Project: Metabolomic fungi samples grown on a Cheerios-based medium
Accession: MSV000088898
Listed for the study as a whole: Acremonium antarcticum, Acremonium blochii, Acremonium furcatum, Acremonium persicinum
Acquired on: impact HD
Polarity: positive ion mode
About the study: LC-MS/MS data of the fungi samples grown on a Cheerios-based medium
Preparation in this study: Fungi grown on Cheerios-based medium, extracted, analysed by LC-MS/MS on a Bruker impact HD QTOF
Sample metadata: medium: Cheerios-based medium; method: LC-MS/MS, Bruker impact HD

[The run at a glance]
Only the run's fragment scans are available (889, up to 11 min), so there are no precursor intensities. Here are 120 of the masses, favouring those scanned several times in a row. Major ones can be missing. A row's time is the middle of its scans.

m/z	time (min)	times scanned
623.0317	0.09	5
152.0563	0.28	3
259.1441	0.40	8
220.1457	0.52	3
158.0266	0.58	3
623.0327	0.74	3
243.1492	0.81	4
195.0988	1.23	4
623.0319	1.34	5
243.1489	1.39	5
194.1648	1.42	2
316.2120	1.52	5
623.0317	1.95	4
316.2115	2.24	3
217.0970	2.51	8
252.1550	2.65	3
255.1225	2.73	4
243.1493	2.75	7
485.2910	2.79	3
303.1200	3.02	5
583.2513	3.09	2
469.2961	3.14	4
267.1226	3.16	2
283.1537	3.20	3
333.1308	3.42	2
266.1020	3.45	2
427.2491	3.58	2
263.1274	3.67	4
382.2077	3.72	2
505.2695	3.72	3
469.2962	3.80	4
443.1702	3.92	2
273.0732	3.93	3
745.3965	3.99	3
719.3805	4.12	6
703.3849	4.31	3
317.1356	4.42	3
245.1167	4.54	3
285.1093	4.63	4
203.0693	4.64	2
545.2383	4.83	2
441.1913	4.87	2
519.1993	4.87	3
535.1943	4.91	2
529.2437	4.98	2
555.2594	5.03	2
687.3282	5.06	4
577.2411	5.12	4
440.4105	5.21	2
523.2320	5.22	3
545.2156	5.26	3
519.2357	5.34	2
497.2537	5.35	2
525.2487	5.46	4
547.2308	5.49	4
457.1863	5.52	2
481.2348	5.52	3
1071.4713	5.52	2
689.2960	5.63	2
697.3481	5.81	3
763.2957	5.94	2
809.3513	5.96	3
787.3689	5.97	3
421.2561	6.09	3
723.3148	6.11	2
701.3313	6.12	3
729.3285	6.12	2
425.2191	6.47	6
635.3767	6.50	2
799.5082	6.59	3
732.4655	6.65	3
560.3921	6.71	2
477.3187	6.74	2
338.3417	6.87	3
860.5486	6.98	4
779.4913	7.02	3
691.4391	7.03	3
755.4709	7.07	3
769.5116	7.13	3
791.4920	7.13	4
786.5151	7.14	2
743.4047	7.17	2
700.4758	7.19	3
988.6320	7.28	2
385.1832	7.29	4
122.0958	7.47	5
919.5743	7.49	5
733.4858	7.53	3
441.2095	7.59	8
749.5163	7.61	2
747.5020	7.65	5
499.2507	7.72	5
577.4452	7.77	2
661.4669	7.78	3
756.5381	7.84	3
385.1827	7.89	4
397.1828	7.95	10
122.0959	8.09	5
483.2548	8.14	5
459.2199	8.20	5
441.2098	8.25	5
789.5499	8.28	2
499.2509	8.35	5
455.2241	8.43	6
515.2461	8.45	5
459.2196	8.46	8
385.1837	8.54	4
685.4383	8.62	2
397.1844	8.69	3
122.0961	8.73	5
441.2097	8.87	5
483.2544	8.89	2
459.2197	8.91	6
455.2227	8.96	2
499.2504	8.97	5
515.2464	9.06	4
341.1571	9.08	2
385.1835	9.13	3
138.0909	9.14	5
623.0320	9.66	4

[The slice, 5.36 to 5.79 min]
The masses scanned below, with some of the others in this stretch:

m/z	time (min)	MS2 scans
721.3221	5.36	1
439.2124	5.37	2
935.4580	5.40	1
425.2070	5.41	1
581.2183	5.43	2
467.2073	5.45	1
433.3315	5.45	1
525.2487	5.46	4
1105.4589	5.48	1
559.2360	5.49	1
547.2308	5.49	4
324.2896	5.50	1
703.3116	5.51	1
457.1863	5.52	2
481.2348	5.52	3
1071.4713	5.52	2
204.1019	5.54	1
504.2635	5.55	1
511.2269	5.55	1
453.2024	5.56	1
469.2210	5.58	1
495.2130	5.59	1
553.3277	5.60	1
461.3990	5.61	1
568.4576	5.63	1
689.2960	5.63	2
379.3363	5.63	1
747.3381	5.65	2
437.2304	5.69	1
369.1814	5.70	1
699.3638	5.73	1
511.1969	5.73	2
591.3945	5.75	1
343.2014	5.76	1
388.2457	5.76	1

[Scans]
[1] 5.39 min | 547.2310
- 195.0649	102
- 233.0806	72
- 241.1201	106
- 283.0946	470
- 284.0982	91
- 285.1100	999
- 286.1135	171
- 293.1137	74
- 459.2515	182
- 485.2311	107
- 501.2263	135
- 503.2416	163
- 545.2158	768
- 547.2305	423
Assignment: Ion formula probably C30H36NaO8+. This ion alone may not settle the call. (p = 0.78).
Peak assignments:
- 547.2305 C30H36NaO8+ precursor
- 503.2416 C29H36NaO6+ loss of CO2
- 501.2263 C29H34NaO6+ loss of CH2O2
- 485.2311 C29H34NaO5+ loss of CH2O3
- 293.1137 C17H18NaO3+
- 241.1201 C14H18NaO2+
- 233.0806 C13H13O4+
- 195.0649 C10H11O4+

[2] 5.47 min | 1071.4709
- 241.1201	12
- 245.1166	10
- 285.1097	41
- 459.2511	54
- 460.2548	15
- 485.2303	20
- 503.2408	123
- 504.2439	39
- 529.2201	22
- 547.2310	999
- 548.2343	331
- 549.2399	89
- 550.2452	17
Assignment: Ion formula probably C60H72NaO16+. This ion alone may not settle the call. Much of the strong signal is not assigned to this ion.

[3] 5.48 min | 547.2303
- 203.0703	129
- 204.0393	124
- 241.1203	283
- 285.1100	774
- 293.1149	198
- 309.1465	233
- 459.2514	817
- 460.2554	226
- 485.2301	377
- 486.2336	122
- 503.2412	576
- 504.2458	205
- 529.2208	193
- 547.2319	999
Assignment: Ion formula probably C30H36NaO8+. This ion alone may not settle the call. (p = 0.73).
Peak assignments:
- 547.2319 C30H36NaO8+ precursor
- 529.2208 C30H34NaO7+ loss of H2O
- 503.2412 C29H36NaO6+ loss of CO2
- 485.2301 C29H34NaO5+ loss of CH2O3
- 204.0393 C9H9NaO4+•
- 203.0703 C12H11O3+

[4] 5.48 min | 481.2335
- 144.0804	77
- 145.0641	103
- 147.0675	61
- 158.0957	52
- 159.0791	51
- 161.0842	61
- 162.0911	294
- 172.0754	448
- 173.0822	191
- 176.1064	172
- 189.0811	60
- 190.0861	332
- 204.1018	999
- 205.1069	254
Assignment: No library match. No formula scored well. Small ions: 158.0957 C11H12N+, 144.0804 C10H10N+.

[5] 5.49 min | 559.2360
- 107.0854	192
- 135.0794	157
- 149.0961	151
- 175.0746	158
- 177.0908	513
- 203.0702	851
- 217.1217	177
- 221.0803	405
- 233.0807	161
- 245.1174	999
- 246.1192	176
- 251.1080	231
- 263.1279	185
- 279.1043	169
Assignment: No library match. No formula scored well. Small ions: 149.0961 C10H13O+, 107.0854 C8H11+.

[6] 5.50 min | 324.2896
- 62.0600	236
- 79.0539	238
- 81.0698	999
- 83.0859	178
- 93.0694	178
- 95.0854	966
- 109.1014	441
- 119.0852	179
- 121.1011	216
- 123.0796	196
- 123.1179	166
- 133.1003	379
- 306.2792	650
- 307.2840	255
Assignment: C20H38NO2+; most likely C20H37NO2 as [M+H]+. No structure assigned. (p = 0.96).
Peak assignments:
- 306.2792 C20H36NO+ loss of H2O
- 133.1003 C10H13+
- 123.0796 C8H11O+
- 121.1011 C9H13+
- 119.0852 C9H11+
- 109.1014 C8H13+
- 95.0854 C7H11+
- 93.0694 C7H9+
- 83.0859 C6H11+
- 81.0698 C6H9+
- 79.0539 C6H7+
- 62.0600 C2H8NO+

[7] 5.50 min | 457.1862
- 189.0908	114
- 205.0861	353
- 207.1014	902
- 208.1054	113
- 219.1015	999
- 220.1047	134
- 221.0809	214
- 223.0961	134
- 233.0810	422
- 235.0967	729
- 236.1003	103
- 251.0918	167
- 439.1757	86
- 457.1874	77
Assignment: C25H29O8+; most likely C25H28O8 as [M+H]+. No structure assigned. (p = 0.71).
Peak assignments:
- 457.1874 C25H29O8+ precursor
- 439.1757 C25H27O7+ loss of H2O
- 251.0918 C13H15O5+
- 235.0967 C13H15O4+
- 233.0810 C13H13O4+
- 223.0961 C12H15O4+
- 221.0809 C12H13O4+
- 219.1015 C13H15O3+
- 207.1014 C12H15O3+
- 205.0861 C12H13O3+
- 189.0908 C12H13O2+

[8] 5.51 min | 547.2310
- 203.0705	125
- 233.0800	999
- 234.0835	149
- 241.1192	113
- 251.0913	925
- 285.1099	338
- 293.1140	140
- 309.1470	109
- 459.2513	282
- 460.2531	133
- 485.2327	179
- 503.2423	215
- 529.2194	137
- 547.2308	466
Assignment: C30H36NaO8+; most likely C30H36O8 as [M+Na]+. No structure assigned. This ion alone may not settle the call. (p = 0.74).
Peak assignments:
- 547.2308 C30H36NaO8+ precursor
- 529.2194 C30H34NaO7+ loss of H2O
- 293.1140 C17H18NaO3+
- 251.0913 C13H15O5+
- 241.1192 C14H18NaO2+
- 233.0800 C13H13O4+
- 203.0705 C12H11O3+

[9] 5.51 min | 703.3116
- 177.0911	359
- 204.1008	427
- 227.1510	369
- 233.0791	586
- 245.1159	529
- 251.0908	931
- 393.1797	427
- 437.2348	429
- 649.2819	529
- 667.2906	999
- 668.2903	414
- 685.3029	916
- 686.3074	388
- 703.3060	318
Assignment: Ion formula probably C41H43N4O7+. (p = 0.56).
Peak assignments:
- 703.3060 C41H43N4O7+ precursor
- 685.3029 C41H41N4O6+ loss of H2O
- 667.2906 C41H39N4O5+ loss of 2 H2O
- 649.2819 C41H37N4O4+ loss of 3 H2O
- 393.1797 C23H25N2O4+
- 245.1159 C15H17O3+
- 204.1008 C12H14NO2+
- 177.0911 C11H13O2+

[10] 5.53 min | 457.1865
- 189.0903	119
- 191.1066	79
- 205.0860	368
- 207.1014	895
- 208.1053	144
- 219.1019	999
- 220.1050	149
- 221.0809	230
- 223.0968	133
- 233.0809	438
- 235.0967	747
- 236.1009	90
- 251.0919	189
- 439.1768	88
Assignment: C25H29O8+; most likely C25H28O8 as [M+H]+. No structure assigned. (p = 0.71).
Peak assignments:
- 251.0919 C13H15O5+
- 235.0967 C13H15O4+
- 233.0809 C13H13O4+
- 223.0968 C12H15O4+
- 221.0809 C12H13O4+
- 219.1019 C13H15O3+
- 207.1014 C12H15O3+
- 205.0860 C12H13O3+
- 191.1066 C12H15O2+
- 189.0903 C12H13O2+

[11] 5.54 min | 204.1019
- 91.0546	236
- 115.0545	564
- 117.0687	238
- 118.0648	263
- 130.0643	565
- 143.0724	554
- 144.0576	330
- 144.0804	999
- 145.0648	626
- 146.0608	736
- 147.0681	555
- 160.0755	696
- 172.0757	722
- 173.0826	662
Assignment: Composition C12H14NO2+; not identified further. (p = 0.99).
Peak assignments:
- 173.0826 C11H11NO+•
- 172.0757 C11H10NO+ loss of CH4O
- 160.0755 C10H10NO+ loss of C2H4O
- 147.0681 C9H9NO+•
- 145.0648 C10H9O+ loss of C2H5NO
- 144.0804 C10H10N+ loss of C2H4O2
- 143.0724 C10H9N+•
- 130.0643 C9H8N+ loss of C3H6O2
- 118.0648 C8H8N+ loss of C4H6O2
- 117.0687 C9H9+ loss of C3H5NO2
- 115.0545 C9H7+ loss of C3H7NO2
- 91.0546 C7H7+

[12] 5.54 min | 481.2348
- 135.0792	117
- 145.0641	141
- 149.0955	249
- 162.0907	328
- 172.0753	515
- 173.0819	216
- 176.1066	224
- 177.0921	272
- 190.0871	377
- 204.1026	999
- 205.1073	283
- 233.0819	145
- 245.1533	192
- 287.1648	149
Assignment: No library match. No formula scored well.

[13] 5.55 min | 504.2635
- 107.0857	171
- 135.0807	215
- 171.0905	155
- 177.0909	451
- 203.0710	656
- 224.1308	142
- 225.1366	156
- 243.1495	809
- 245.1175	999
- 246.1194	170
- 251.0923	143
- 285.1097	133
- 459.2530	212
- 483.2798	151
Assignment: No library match. No formula scored well. Small ions: 171.0905 C11H11N2+, 135.0807 C9H11O+, 107.0857 C8H11+.

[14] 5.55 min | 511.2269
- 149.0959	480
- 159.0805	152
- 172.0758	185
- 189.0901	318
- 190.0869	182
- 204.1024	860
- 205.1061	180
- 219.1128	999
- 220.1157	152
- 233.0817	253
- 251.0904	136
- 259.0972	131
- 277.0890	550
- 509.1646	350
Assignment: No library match. No formula scored well. Small ions: 149.0959 C10H13O+.

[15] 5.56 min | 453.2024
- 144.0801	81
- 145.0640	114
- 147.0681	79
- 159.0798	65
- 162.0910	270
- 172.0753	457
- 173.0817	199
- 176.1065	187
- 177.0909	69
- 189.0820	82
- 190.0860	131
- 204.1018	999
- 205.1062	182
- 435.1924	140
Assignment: Ion formula probably C25H29N2O6+. (p = 0.54).
Chance of each structure for C25H28N2O6 [M+H]+:
- COc1cc2c(cc1OC)CC(=O)N(CC(=O)N1CCc3cc(OC)c(OC)cc3C1)C=C2: 19%
- not listed: 81%
Peak assignments:
- 435.1924 C25H27N2O5+ loss of H2O
- 204.1018 C12H14NO2+
- 190.0860 C11H12NO2+
- 177.0909 C11H13O2+
- 176.1065 C11H14NO+
- 172.0753 C11H10NO+
- 162.0910 C10H12NO+
- 159.0798 C11H11O+
- 145.0640 C10H9O+
- 144.0801 C10H10N+

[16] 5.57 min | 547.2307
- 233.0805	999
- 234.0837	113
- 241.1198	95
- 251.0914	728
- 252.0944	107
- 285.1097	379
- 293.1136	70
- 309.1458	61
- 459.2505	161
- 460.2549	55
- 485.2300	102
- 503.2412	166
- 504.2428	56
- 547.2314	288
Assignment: C30H36NaO8+; most likely C30H36O8 as [M+Na]+. No structure assigned. This ion alone may not settle the call. (p = 0.74).
Peak assignments:
- 547.2314 C30H36NaO8+ precursor
- 503.2412 C29H36NaO6+ loss of CO2
- 485.2300 C29H34NaO5+ loss of CH2O3
- 309.1458 C18H22NaO3+
- 293.1136 C17H18NaO3+
- 285.1097 C15H18NaO4+
- 251.0914 C13H15O5+
- 241.1198 C14H18NaO2+
- 233.0805 C13H13O4+

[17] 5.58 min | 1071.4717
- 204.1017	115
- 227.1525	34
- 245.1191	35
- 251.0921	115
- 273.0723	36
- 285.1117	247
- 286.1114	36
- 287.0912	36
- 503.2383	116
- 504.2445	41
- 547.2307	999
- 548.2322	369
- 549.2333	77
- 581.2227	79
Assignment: Elutes with scan 8, and together they fit one molecule, C30H36O8, as [M+Na]+ there and [2M+Na]+ here. So this ion is probably C60H72NaO16+.

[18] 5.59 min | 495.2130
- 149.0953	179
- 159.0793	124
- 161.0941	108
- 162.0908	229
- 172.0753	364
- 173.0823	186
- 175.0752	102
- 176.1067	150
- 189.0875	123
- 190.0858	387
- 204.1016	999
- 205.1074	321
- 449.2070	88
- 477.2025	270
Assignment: Ion formula probably C27H31N2O7+. (p = 0.83).
Peak assignments:
- 477.2025 C27H29N2O6+ loss of H2O
- 449.2070 C26H29N2O5+ loss of CH2O2
- 204.1016 C12H14NO2+
- 190.0858 C11H12NO2+
- 189.0875 C7H13N2O4+
- 176.1067 C11H14NO+
- 175.0752 C11H11O2+
- 173.0823 C11H11NO+•
- 172.0753 C11H10NO+
- 162.0908 C10H12NO+
- 159.0793 C11H11O+
- 149.0953 C10H13O+

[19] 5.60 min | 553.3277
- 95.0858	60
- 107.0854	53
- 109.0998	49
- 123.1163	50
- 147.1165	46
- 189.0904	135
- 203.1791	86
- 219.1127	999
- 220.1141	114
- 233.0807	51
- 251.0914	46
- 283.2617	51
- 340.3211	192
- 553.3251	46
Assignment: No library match. No formula scored well. Small ions: 123.1163 C9H15+, 107.0854 C8H11+, 95.0858 C7H11+.

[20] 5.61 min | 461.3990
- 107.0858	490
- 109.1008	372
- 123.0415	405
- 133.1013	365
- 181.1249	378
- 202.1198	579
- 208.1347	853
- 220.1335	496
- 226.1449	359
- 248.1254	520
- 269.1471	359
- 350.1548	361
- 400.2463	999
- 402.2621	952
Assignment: Ion formula probably C30H53O3+. Much of the strong signal is not assigned to this ion.

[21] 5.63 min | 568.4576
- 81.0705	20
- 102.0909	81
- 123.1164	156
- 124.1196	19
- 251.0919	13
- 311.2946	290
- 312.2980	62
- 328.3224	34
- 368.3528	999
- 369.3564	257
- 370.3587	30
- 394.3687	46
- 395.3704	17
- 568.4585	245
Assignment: C33H62NO6+; most likely C33H61NO6 as [M+H]+. No structure assigned. (p = 0.85).
Chance of each structure for C33H61NO6 [M+H]+:
- CCCCCCCCCCCCCCCCCC(=O)OCCN1C(C)(C)CC(OC(=O)CCC(=O)O)CC1(C)C (in silico): 21%
- not listed: 79%
Peak assignments:
- 568.4585 C33H62NO6+ precursor
- 394.3687 C25H48NO2+
- 368.3528 C23H46NO2+
- 311.2946 C20H39O2+
- 123.1164 C9H15+
- 102.0909 C5H12NO+

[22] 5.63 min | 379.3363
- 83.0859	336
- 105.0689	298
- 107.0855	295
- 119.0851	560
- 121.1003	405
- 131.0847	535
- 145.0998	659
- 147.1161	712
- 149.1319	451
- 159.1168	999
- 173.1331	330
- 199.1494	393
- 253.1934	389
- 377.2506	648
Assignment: Composition C28H43+; not identified further. (p = 0.92).
Peak assignments:
- 253.1934 C19H25+
- 159.1168 C12H15+
- 149.1319 C11H17+
- 147.1161 C11H15+
- 131.0847 C10H11+
- 121.1003 C9H13+
- 119.0851 C9H11+
- 107.0855 C8H11+
- 105.0689 C8H9+
- 83.0859 C6H11+

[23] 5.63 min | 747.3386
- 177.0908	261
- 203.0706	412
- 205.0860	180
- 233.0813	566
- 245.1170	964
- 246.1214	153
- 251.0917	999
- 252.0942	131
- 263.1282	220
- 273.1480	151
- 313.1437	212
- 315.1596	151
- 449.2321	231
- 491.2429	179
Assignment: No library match. Formula candidates: C42H51O12+ 0.28.

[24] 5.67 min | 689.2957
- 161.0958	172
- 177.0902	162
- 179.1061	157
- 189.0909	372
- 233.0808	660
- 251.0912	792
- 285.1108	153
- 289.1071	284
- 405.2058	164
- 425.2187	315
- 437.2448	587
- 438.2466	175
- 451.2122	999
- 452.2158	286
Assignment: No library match. Formula candidates: C39H45O11+ 0.46.

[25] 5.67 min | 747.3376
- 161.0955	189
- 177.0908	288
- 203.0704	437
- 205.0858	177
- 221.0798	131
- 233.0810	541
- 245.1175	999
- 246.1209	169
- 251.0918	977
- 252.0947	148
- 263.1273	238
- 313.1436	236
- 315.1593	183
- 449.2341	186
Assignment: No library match. No formula scored well.

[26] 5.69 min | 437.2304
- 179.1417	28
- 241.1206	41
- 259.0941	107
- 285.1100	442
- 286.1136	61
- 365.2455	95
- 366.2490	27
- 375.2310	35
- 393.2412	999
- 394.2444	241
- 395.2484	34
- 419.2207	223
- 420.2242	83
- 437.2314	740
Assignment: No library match. No formula scored well. Losses from the precursor: H2O to 419.2207, CO2 to 393.2412.

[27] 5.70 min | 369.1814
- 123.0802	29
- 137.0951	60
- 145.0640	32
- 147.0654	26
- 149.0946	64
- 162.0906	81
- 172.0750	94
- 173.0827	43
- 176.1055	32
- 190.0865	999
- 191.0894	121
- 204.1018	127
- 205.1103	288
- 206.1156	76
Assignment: C21H25N2O4+; most likely C21H24N2O4 as [M+H]+. No structure assigned. (p = 0.85).
Chance of each structure for C21H24N2O4 [M+H]+:
- Mitraphylline, COC(=O)C1=COC(C)C2CN3CCC4(C(=O)Nc5ccccc54)C3CC12: 16%
- not listed: 84%
Peak assignments:
- 205.1103 C12H15NO2+•
- 204.1018 C12H14NO2+
- 190.0865 C11H12NO2+
- 172.0750 C11H10NO+
- 162.0906 C10H12NO+
- 137.0951 C9H13O+

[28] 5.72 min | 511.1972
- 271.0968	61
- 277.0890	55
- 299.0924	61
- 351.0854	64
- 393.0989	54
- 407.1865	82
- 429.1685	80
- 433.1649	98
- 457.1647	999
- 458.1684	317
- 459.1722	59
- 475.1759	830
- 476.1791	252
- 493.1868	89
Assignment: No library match. Formula candidates: C29H27N4O5+ 0.18; C26H28FN4O6+ 0.17. Losses from the precursor: 2 H2O to 475.1759, 3 H2O to 457.1647.

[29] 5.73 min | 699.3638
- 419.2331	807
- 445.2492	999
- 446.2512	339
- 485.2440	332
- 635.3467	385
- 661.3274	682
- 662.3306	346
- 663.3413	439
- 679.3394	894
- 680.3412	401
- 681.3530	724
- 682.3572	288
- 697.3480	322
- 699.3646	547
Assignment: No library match. Formula candidates: C41H51N2O8+ 0.35. Losses from the precursor: H2O to 681.3530, 2 H2O to 663.3413, CH2O2 + H2O to 635.3467.

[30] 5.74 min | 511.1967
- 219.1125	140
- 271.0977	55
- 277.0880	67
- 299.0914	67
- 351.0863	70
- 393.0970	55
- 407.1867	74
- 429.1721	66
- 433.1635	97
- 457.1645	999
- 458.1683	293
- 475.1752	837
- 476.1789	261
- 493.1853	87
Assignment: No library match. Formula candidates: C29H27N4O5+ 0.17; C26H28FN4O6+ 0.17. Losses from the precursor: 2 H2O to 475.1752, 3 H2O to 457.1645.

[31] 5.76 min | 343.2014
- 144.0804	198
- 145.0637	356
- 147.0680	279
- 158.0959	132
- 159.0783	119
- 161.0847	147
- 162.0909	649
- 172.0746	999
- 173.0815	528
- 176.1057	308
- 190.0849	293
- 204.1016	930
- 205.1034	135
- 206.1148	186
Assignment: C20H27N2O3+; most likely C20H26N2O3 as [M+H]+. No structure assigned. (p = 0.81).
Peak assignments:
- 204.1016 C12H14NO2+
- 190.0849 C11H12NO2+
- 176.1057 C11H14NO+
- 172.0746 C11H10NO+
- 162.0909 C10H12NO+
- 158.0959 C11H12N+
- 147.0680 C9H9NO+•
- 145.0637 C10H9O+
- 144.0804 C10H10N+

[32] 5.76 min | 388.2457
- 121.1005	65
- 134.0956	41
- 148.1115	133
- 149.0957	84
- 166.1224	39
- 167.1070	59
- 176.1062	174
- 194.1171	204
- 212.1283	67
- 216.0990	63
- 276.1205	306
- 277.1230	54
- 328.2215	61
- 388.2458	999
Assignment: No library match. No formula scored well. Small ions: 167.1070 C10H15O2+, 166.1224 C10H16NO+, 148.1115 C10H14N+, 134.0956 C9H12N+, 121.1005 C9H13+.

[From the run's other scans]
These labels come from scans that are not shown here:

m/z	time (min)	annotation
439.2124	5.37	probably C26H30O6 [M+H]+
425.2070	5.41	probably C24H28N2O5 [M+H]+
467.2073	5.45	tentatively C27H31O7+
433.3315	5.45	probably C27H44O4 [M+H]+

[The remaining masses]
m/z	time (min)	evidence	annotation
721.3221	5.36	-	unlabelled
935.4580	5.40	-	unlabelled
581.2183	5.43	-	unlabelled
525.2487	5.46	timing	probably [M+H]+ of the molecule that gives 547.2308 (C30H36O8)
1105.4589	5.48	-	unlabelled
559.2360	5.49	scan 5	unlabelled
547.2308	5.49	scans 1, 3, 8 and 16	probably C30H36O8 [M+Na]+
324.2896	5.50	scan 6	probably C20H37NO2 [M+H]+
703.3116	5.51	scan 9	tentatively C41H43N4O7+
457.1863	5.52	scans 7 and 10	probably C25H28O8 [M+H]+
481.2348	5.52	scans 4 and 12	unlabelled
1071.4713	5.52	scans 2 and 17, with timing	probably [2M+Na]+ of the molecule that gives 547.2308 (C30H36O8)
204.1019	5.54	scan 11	C12H14NO2+
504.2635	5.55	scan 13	unlabelled
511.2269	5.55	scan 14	unlabelled
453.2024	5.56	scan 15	tentatively C25H29N2O6+
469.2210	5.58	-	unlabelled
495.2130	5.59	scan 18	tentatively C27H31N2O7+
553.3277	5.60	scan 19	unlabelled
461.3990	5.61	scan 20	tentatively C30H53O3+ (the spectrum may be mixed)
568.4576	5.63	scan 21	probably C33H61NO6 [M+H]+
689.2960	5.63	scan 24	unlabelled
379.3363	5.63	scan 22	C28H43+
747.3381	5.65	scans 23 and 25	unlabelled
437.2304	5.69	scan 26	unlabelled
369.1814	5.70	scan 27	probably C21H24N2O4 [M+H]+
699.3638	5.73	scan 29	unlabelled
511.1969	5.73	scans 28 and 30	unlabelled
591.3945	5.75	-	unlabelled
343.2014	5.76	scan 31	probably C20H26N2O3 [M+H]+
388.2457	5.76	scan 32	unlabelled

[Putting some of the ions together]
- At 5.49 min, 3 masses probably come from one molecule, C30H36O8: 547.2308 [M+Na]+, 525.2487 [M+H]+ and 1071.4713 [2M+Na]+.